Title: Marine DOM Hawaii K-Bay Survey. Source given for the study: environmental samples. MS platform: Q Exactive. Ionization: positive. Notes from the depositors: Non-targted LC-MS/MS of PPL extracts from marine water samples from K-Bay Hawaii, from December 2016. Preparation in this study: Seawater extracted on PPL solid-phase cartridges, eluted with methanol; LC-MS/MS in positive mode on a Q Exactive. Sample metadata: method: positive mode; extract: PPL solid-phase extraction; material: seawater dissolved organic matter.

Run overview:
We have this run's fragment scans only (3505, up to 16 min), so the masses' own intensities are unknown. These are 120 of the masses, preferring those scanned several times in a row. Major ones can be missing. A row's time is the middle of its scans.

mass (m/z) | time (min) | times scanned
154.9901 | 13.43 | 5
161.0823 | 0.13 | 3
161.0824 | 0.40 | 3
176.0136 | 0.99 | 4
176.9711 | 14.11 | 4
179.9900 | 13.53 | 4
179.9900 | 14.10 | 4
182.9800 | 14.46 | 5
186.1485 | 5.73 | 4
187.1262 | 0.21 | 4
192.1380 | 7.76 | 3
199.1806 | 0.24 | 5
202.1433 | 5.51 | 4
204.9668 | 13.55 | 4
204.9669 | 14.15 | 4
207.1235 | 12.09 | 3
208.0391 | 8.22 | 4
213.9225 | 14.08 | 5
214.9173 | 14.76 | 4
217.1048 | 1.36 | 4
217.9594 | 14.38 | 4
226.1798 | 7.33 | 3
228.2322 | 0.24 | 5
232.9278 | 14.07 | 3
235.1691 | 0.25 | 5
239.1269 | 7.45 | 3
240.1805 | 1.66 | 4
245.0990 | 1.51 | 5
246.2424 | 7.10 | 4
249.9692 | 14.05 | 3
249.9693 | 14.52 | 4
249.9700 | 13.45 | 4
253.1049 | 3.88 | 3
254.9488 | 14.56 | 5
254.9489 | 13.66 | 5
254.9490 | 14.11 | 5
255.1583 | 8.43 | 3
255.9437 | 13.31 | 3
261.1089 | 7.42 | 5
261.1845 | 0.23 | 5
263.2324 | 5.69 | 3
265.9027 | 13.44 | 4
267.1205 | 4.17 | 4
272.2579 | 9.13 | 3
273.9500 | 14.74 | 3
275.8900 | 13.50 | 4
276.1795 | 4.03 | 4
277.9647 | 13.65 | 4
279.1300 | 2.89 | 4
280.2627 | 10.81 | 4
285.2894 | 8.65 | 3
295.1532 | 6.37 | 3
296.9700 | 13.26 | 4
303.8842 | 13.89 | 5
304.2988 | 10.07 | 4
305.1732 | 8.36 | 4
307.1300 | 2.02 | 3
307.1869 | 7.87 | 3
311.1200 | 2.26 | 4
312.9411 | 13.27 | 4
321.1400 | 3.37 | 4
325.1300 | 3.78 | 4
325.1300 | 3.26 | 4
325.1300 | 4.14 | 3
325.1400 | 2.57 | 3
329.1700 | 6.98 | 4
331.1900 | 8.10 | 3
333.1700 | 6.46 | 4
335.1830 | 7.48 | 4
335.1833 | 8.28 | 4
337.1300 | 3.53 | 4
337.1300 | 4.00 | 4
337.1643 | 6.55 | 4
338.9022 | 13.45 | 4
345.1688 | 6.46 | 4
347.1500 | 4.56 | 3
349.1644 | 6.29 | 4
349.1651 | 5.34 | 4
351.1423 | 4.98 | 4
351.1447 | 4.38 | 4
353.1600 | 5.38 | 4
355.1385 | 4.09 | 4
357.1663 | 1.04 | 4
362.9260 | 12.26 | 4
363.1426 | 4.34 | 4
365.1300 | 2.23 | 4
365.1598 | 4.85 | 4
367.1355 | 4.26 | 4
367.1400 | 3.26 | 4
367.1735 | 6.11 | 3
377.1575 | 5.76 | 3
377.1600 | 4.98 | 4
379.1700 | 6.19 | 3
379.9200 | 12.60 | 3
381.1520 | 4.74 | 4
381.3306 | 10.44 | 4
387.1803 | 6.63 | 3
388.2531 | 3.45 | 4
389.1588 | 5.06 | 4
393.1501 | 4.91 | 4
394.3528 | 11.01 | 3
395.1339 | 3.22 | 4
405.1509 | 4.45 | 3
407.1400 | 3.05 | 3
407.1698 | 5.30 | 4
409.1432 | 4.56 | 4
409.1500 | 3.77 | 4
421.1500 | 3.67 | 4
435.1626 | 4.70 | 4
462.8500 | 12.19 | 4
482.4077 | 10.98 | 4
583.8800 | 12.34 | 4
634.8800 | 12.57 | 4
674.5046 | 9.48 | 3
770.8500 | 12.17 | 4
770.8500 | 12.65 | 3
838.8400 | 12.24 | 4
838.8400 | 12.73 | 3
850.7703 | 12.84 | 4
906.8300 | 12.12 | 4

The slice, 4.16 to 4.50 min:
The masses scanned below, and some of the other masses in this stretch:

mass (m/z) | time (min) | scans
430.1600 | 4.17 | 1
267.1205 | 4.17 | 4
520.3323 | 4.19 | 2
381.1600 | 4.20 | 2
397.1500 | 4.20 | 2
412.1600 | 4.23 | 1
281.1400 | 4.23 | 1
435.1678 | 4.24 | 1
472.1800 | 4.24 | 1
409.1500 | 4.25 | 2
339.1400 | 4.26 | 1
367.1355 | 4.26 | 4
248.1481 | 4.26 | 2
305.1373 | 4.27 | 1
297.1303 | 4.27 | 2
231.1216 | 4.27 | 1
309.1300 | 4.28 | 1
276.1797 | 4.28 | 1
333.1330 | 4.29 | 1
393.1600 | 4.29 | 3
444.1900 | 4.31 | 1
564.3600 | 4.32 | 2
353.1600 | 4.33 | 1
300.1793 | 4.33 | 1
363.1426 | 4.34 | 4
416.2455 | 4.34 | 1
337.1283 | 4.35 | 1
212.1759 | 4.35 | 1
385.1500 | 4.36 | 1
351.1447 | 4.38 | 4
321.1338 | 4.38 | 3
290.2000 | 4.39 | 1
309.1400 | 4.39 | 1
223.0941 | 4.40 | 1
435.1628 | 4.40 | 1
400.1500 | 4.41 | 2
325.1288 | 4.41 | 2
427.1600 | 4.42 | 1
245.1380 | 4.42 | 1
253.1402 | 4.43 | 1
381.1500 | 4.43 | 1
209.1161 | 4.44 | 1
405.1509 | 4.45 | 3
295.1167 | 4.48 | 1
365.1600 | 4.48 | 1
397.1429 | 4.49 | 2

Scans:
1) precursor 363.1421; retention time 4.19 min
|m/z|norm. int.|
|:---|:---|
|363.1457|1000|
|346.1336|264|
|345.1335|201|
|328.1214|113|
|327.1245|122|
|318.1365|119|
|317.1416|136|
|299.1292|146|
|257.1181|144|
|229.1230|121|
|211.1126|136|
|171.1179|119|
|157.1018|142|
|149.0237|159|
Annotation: Best ion formula, uncertain: C19H23O7+. Confidence 0.61.
Fragment ions:
149.0237 C8H5O3+
157.1018 C12H13+
171.1179 C13H15+ loss of C6H8O7
211.1126 C15H15O+ loss of C4H8O6
229.1230 C15H17O2+ loss of C4H6O5
257.1181 C16H17O3+ loss of C3H6O4
299.1292 C18H19O4+ loss of CH2O2 + H2O
327.1245 C19H19O5+ loss of 2 H2O
345.1335 C19H21O6+ loss of H2O
363.1457 C19H23O7+ precursor
Chance of each structure for C19H22O7 [M+H]+:
Nagilactone C, CC(C)c1oc(=O)cc2c1C(O)C1OC(=O)C3(C)C(O)C4OC4C2(C)C13, p=0.15
Diosbulbin L, CC12CC(c3ccoc3)OC(=O)C1CC(=O)C1C(C(=O)O)CC(O)CC12, p=0.03
Diosbulbin C, CC12CC(c3ccoc3)OC13CC(OC3=O)C1C(C(=O)O)CC(O)CC12, p=0.03
something else, p=0.79

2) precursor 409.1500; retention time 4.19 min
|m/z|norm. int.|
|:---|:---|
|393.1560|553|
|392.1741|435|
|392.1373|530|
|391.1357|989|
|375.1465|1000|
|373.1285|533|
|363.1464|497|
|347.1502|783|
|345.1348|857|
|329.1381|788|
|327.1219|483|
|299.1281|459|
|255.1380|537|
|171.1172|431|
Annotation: Neutral losses: 2 H2O to 373.1285, CH2O2 to 363.1464, CH2O2 + H2O to 345.1348. Low-mass fragments fit 171.1172 C13H15+.

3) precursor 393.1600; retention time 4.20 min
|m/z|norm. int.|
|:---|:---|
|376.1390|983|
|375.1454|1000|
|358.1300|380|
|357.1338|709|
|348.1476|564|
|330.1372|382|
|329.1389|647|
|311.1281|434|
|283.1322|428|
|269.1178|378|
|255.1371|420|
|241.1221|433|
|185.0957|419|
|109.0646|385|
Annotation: Likely metal adduct ion. Confidence 0.64.

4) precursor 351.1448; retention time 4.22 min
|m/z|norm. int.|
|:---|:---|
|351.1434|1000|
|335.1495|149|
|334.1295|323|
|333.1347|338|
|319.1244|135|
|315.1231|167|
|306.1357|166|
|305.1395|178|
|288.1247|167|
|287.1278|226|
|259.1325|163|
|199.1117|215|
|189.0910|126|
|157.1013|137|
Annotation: Best ion formula, uncertain: C18H23O7+. Confidence 0.63.
Fragment ions:
157.1013 C12H13+ loss of C6H10O7
189.0910 C12H13O2+ loss of C6H10O5
199.1117 C14H15O+ loss of C4H8O6
259.1325 C16H19O3+ loss of C2H4O4
287.1278 C17H19O4+ loss of CH2O2 + H2O
305.1395 C17H21O5+ loss of CH2O2
315.1231 C18H19O5+ loss of 2 H2O
333.1347 C18H21O6+ loss of H2O
351.1434 C18H23O7+ precursor
Chance of each structure for C18H22O7 [M+H]+:
CCc1oc(=O)cc2c1CC1OC(=O)C3(C)C(O)C(O)C(O)C2(C)C13, p=0.10
CC(C)c1oc(=O)cc2c1C(O)C1OC(=O)C3CC(O)C(O)C2(C)C31, p=0.04
something else, p=0.86

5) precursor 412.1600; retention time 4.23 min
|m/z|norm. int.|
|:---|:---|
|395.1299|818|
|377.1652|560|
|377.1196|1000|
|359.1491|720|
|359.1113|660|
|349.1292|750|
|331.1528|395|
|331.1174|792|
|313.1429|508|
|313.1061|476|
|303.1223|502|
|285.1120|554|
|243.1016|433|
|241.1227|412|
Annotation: Likely formula C19H22O9 ([M+NH4]+, ion C19H26NO9+). Confidence 0.86.
Fragment ions:
241.1227 C16H17O2+ loss of C3H9NO7
243.1016 C15H15O3+ loss of C4H11NO6
285.1120 C17H17O4+
303.1223 C17H19O5+ loss of C2H7NO4
313.1061 C18H17O5+
331.1174 C18H19O6+
349.1292 C18H21O7+ loss of CH5NO2
359.1113 C19H19O7+ loss of 2 H2O + NH3

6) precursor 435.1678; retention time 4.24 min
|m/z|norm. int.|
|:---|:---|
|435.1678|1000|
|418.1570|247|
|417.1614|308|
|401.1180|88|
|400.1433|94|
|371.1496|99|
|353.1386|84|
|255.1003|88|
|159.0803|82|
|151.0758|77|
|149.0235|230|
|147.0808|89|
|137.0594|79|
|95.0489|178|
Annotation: Best ion formula, uncertain: C22H27O9+. This scan alone may not settle the call. Confidence 0.65.
Fragment ions:
95.0489 C6H7O+
137.0594 C8H9O2+
147.0808 C10H11O+
149.0235 C8H5O3+
151.0758 C9H11O2+
159.0803 C11H11O+
255.1003 C16H15O3+ loss of C6H12O6
353.1386 C21H21O5+
371.1496 C21H23O6+ loss of CH2O2 + H2O
435.1678 C22H27O9+ precursor

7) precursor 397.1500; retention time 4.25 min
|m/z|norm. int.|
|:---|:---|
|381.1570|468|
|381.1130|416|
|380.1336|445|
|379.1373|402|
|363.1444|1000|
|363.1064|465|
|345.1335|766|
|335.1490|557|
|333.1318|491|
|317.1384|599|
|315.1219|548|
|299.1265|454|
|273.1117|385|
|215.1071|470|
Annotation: Likely metal adduct ion. Confidence 0.77.

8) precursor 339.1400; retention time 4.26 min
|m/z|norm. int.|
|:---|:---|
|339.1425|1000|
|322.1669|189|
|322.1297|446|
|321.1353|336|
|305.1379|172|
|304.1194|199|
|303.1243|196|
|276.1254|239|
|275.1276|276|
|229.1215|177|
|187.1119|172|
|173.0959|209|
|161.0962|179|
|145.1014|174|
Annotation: Best ion formula, uncertain: C15H24NaO7+. The call may need more than this one scan.

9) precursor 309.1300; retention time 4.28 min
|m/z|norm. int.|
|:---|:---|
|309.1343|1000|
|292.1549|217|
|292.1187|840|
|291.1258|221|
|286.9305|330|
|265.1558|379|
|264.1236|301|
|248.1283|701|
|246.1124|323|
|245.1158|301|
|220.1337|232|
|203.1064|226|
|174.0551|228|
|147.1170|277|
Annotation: Best ion formula, uncertain: C16H21O6+. Some main peaks are unassigned, so the spectrum may be mixed.

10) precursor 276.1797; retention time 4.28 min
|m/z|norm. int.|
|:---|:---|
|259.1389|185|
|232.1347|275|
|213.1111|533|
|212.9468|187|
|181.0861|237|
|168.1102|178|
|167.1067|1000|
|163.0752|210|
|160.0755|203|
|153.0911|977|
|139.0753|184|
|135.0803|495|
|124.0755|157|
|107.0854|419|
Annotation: Best ion formula, uncertain: C13H26NO5+. Confidence 0.60.
Fragment ions:
107.0854 C8H11+
124.0755 C7H10NO+
135.0803 C9H11O+
139.0753 C8H11O2+
160.0755 C10H10NO+
163.0752 C10H11O2+
167.1067 C10H15O2+
181.0861 C10H13O3+
213.1111 C11H17O4+

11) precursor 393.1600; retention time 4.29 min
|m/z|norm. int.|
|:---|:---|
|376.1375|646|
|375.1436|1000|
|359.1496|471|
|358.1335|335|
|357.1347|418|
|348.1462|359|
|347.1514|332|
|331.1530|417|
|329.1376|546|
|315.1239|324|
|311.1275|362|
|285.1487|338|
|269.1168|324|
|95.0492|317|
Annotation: Likely metal adduct ion. Confidence 0.64.

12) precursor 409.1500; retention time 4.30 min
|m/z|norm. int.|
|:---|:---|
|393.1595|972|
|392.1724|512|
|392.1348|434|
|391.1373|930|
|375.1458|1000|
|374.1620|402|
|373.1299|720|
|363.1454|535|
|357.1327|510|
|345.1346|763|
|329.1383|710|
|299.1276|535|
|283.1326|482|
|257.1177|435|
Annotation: Neutral losses: 2 H2O to 373.1299, CH2O2 to 363.1454, CH2O2 + H2O to 345.1346.

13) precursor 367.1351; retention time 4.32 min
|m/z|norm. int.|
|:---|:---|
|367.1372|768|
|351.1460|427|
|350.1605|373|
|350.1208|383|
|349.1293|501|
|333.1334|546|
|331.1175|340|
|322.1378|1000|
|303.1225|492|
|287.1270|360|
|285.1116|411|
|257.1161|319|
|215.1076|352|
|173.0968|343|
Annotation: Unassigned.

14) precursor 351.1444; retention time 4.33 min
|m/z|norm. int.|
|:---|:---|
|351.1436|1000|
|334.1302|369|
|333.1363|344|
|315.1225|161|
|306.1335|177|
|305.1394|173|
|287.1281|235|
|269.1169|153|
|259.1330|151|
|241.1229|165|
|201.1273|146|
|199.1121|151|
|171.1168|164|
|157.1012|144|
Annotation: Likely formula C18H22O7 ([M+H]+, ion C18H23O7+). Confidence 0.91.
Fragment ions:
157.1012 C12H13+ loss of C6H10O7
171.1168 C13H15+ loss of C5H8O7
199.1121 C14H15O+ loss of C4H8O6
201.1273 C14H17O+ loss of C4H6O6
241.1229 C16H17O2+ loss of C2H6O5
259.1330 C16H19O3+ loss of C2H4O4
269.1169 C17H17O3+
287.1281 C17H19O4+ loss of CH2O2 + H2O
305.1394 C17H21O5+ loss of CH2O2
315.1225 C18H19O5+ loss of 2 H2O
351.1436 C18H23O7+ precursor

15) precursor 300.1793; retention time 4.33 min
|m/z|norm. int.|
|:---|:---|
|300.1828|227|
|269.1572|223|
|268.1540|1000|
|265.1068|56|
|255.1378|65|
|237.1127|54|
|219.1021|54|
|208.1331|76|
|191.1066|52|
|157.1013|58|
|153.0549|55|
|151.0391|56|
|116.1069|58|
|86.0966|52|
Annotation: Best ion formula, uncertain: C15H26NO5+. This scan alone may not settle the call. Confidence 0.73.
Fragment ions:
86.0966 C5H12N+
116.1069 C6H14NO+ loss of C9H12O4
151.0391 C8H7O3+
153.0549 C8H9O3+ loss of C7H17NO2
157.1013 C12H13+
191.1066 C12H15O2+
208.1331 C12H18NO2+ loss of C3H8O3
219.1021 C13H15O3+
237.1127 C13H17O4+
268.1540 C14H22NO4+ loss of CH4O
300.1828 C15H26NO5+ precursor

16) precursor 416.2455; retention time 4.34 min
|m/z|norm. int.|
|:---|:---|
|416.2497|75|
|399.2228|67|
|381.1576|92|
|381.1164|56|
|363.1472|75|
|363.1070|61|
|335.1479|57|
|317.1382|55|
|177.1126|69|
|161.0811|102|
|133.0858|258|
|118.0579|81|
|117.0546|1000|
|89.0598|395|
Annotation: Tentatively COC(=O)COCCOCCOCCOCCOCCOCCOCCO or a related isomer (C17H34O10, [M+NH4]+). Confidence 0.52. Class: Carboxylic acids and derivatives.
Fragment ions:
89.0598 C4H9O2+
117.0546 C5H9O3+
133.0858 C6H13O3+
161.0811 C7H13O4+
177.1126 C8H17O4+
399.2228 C17H35O10+ loss of NH3
416.2497 C17H38NO10+ precursor
Chance of each structure for C17H34O10 [M+NH4]+:
COC(=O)COCCOCCOCCOCCOCCOCCOCCO, p=0.38
something else, p=0.62

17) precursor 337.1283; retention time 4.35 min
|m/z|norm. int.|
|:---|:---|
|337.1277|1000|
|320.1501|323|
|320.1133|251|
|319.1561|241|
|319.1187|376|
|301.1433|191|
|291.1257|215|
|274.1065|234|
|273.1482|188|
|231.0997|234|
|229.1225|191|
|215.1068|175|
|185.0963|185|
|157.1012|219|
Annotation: Likely formula C17H20O7 ([M+H]+, ion C17H21O7+). Confidence 0.72.
Fragment ions:
157.1012 C12H13+ loss of C5H8O7
185.0963 C13H13O+ loss of C4H8O6
215.1068 C14H15O2+ loss of C3H6O5
229.1225 C15H17O2+ loss of C2H4O5
274.1065 C12H18O7+•
319.1187 C17H19O6+ loss of H2O
337.1277 C17H21O7+ precursor

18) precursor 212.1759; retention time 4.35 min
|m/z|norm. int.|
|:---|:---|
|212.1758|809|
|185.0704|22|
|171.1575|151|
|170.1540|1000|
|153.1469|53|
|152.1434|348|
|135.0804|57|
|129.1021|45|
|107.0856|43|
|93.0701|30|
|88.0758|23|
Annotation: Best ion formula, uncertain: C11H22N3O+. Another ion of the same compound would help confirm this. Confidence 0.54.
Fragment ions:
107.0856 C8H11+ loss of C3H11N3O
129.1021 C6H13N2O+ loss of C5H9N
152.1434 C10H18N+ loss of CH4N2O
170.1540 C10H20NO+ loss of CH2N2
212.1758 C11H22N3O+ precursor

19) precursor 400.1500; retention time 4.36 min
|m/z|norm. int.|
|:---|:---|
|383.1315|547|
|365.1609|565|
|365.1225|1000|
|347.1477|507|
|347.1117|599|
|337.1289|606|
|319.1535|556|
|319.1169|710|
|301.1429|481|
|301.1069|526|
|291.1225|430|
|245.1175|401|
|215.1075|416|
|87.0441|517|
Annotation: Likely metal adduct ion. Confidence 0.63.

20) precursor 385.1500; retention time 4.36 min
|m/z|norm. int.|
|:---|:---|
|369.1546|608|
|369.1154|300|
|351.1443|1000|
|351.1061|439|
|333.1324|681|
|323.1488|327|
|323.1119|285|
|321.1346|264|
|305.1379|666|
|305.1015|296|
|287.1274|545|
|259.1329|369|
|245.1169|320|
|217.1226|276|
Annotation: Likely metal adduct ion. Confidence 0.75.

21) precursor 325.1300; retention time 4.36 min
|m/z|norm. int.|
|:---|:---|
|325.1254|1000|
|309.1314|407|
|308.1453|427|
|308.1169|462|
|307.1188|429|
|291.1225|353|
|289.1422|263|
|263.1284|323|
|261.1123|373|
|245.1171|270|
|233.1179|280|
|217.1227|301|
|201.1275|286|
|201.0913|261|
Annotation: Likely calcium adduct ion: CaC13H26O5Na+. Confidence 0.65.

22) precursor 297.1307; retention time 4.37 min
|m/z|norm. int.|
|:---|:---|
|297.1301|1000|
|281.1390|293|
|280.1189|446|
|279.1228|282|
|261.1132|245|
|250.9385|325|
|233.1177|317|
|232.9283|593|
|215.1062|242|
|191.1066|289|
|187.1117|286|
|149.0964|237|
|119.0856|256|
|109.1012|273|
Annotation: Low-mass fragments fit 119.0856 C9H11+, 109.1012 C8H13+.

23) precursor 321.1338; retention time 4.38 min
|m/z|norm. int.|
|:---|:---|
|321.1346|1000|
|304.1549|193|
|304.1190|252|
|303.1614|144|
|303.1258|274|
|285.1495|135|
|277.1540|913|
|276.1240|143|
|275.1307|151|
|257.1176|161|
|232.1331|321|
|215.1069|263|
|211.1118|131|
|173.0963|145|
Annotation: Best ion formula, uncertain: C17H21O6+.

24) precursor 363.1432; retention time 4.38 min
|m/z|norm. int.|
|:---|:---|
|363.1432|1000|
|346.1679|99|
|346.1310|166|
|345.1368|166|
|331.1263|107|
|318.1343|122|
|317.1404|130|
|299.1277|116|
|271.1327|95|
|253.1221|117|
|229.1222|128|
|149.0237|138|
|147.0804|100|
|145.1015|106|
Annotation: Likely formula C19H22O7 ([M+H]+, ion C19H23O7+). Confidence 0.91.
Fragment ions:
145.1015 C11H13+
147.0804 C10H11O+
149.0237 C8H5O3+
229.1222 C15H17O2+ loss of C4H6O5
253.1221 C17H17O2+ loss of C2H6O5
271.1327 C17H19O3+ loss of C2H4O4
299.1277 C18H19O4+ loss of CH2O2 + H2O
317.1404 C18H21O5+ loss of CH2O2
363.1432 C19H23O7+ precursor
Chance of each structure for C19H22O7 [M+H]+:
Nagilactone C, CC(C)c1oc(=O)cc2c1C(O)C1OC(=O)C3(C)C(O)C4OC4C2(C)C13, p=0.26
CC(CO)C1OC(=O)C=C2C3(C)CC4OC4C4(C)C(=O)OC(C34)C3OC213, p=0.06
Diosbulbin C, CC12CC(c3ccoc3)OC13CC(OC3=O)C1C(C(=O)O)CC(O)CC12, p=0.04
Gibberellin A21, C=C1CC23CC1(O)CCC2C12CCCC(C(=O)O)(C(=O)O1)C2C3C(=O)O, p=0.03
something else, p=0.61

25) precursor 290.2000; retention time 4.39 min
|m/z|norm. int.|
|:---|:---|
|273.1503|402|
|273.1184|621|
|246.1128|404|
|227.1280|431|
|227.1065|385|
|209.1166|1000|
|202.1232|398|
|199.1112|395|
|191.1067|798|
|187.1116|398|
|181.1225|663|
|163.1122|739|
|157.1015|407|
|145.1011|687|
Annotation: No annotation.

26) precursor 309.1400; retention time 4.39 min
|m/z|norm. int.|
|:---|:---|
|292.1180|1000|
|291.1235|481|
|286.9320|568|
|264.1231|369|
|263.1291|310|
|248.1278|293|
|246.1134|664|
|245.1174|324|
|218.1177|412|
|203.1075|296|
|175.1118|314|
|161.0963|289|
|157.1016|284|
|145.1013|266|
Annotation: Low-mass fragments fit 157.1016 C12H13+, 145.1013 C11H13+.

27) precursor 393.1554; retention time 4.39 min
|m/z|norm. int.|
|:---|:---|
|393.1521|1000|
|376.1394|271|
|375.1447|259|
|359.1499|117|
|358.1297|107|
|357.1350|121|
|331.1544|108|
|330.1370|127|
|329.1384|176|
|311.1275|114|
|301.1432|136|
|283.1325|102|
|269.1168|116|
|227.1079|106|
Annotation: Best ion formula, uncertain: C20H25O8+. Confidence 0.58.
Fragment ions:
227.1079 C15H15O2+ loss of C5H10O6
269.1168 C17H17O3+ loss of C3H8O5
283.1325 C18H19O3+ loss of C2H6O5
301.1432 C18H21O4+ loss of C2H4O4
311.1275 C19H19O4+
329.1384 C19H21O5+ loss of CH2O2 + H2O
331.1544 C19H23O5+ loss of CH2O3
357.1350 C20H21O6+ loss of 2 H2O
375.1447 C20H23O7+ loss of H2O
393.1521 C20H25O8+ precursor

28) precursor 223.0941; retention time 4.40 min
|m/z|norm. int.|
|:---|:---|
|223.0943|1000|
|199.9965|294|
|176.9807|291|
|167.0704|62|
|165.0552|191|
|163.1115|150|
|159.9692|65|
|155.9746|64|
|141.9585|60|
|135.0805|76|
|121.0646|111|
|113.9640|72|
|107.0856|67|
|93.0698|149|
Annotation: Best ion formula, uncertain: C10H16NaO4+. This scan alone may not settle the call.

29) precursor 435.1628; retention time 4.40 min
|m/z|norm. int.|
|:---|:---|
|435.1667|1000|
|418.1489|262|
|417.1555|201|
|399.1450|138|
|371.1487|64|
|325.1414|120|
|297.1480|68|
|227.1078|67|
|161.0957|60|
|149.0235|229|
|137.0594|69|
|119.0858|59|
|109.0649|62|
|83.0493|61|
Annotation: Best ion formula, uncertain: C22H27O9+. This scan alone may not settle the call. Confidence 0.67.
Fragment ions:
83.0493 C5H7O+
109.0649 C7H9O+
119.0858 C9H11+
137.0594 C8H9O2+
149.0235 C8H5O3+
161.0957 C11H13O+
227.1078 C15H15O2+
297.1480 C19H21O3+ loss of C3H6O6
325.1414 C20H21O4+ loss of C2H6O5
371.1487 C21H23O6+ loss of CH2O2 + H2O
399.1450 C22H23O7+ loss of 2 H2O
417.1555 C22H25O8+ loss of H2O
435.1667 C22H27O9+ precursor

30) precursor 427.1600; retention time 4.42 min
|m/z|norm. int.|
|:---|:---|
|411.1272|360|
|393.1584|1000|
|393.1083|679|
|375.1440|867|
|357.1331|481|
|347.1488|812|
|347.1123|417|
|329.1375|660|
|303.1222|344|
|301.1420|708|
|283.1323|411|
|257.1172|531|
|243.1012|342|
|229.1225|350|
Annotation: Best ion formula, uncertain: C20H27O10+. This scan alone may not settle the call. Confidence 0.80.
Fragment ions:
229.1225 C15H17O2+ loss of C5H10O8
243.1012 C15H15O3+ loss of C5H12O7
257.1172 C16H17O3+ loss of C4H10O7
283.1323 C18H19O3+
301.1420 C18H21O4+ loss of C2H6O6
303.1222 C17H19O5+ loss of C3H8O5
329.1375 C19H21O5+
347.1123 C18H19O7+
347.1488 C19H23O6+ loss of CH4O4
411.1272 C19H23O10+ loss of CH4

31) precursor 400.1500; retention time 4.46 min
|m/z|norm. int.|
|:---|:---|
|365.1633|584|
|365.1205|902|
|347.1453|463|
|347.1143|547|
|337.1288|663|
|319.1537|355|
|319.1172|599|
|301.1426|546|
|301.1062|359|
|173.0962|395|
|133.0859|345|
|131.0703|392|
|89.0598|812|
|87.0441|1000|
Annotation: Low-mass fragments fit 89.0598 C4H9O2+, 87.0441 C4H7O2+. Commonly read as 89.0598 (polyethylene glycol unit), though other structures fit.

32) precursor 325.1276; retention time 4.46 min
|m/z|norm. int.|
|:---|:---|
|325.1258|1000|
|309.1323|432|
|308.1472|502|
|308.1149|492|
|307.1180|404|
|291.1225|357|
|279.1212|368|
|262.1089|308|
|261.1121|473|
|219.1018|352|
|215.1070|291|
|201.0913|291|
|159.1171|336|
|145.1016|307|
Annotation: Likely calcium adduct ion: CaC13H26O5Na+. Confidence 0.65.

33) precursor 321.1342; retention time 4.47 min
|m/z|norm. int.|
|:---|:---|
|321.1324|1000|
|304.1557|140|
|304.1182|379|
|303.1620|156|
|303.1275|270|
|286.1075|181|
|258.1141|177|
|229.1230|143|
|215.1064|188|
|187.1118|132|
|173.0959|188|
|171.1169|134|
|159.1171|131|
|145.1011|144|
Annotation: Likely formula C17H20O6 ([M+H]+, ion C17H21O6+). Confidence 0.72.
Fragment ions:
145.1011 C11H13+ loss of C6H8O6
159.1171 C12H15+ loss of C5H6O6
171.1169 C13H15+ loss of C4H6O6
173.0959 C12H13O+ loss of C5H8O5
187.1118 C13H15O+ loss of C4H6O5
215.1064 C14H15O2+ loss of C3H6O4
229.1230 C15H17O2+ loss of C2H4O4
321.1324 C17H21O6+ precursor

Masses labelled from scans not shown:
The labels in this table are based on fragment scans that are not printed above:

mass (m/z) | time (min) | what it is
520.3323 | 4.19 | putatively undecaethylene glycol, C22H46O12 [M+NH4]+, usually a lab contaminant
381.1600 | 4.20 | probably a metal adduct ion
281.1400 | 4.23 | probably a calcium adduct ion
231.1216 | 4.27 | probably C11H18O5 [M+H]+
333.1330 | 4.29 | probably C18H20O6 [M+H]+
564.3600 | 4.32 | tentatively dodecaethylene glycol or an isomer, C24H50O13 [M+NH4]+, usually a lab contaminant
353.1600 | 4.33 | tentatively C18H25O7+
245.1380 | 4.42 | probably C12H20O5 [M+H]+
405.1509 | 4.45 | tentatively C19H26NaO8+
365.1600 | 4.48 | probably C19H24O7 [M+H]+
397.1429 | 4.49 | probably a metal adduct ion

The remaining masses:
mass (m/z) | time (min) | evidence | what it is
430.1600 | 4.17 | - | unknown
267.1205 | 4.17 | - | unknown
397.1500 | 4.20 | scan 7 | probably a metal adduct ion
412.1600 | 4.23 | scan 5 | probably C19H22O9 [M+NH4]+
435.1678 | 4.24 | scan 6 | tentatively C22H27O9+
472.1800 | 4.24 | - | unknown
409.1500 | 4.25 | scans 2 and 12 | unknown
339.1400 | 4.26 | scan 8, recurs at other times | tentatively C15H24NaO7+ (perhaps background, or a peak's tail)
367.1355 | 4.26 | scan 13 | unknown
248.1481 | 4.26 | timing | probably [M+NH4]+ of the molecule that gives 231.1216 (C11H18O5)
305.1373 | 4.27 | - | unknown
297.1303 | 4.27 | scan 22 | unknown
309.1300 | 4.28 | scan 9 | tentatively C16H21O6+ (the spectrum may be mixed)
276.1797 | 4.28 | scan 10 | tentatively C13H26NO5+
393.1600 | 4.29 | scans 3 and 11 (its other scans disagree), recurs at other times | probably a metal adduct ion (perhaps background, or a peak's tail)
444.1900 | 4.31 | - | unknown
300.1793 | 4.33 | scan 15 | tentatively C15H26NO5+
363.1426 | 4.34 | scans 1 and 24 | probably C19H22O7 [M+H]+
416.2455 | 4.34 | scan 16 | tentatively COC(=O)COCCOCCOCCOCCOCCOCCOCCO or an isomer, C17H34O10 [M+NH4]+, usually a lab contaminant
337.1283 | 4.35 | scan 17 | probably C17H20O7 [M+H]+
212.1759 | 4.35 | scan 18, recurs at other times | tentatively C11H22N3O+ (perhaps background, or a peak's tail)
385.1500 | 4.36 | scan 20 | probably a metal adduct ion
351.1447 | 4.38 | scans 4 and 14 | probably C18H22O7 [M+H]+
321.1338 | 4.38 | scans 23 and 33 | probably C17H20O6 [M+H]+
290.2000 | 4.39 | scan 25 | unknown
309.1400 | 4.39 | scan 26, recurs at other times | unknown (perhaps background, or a peak's tail)
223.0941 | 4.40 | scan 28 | tentatively C10H16NaO4+
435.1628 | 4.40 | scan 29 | tentatively C22H27O9+
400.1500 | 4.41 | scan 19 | probably a metal adduct ion
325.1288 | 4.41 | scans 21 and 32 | probably a calcium adduct ion
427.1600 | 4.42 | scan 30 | tentatively C20H27O10+
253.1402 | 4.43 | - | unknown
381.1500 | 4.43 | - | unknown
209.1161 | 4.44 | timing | probably [M+H-2H2O]+ of the molecule that gives 245.1380 (C12H20O5)
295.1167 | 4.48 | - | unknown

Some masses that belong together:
- At 4.27 min, 2 masses probably come from one molecule, C11H18O5: 231.1216 [M+H]+ and 248.1481 [M+NH4]+.
- At 4.42 min, 2 masses probably come from one molecule, C12H20O5: 245.1380 [M+H]+ and 209.1161 [M+H-2H2O]+.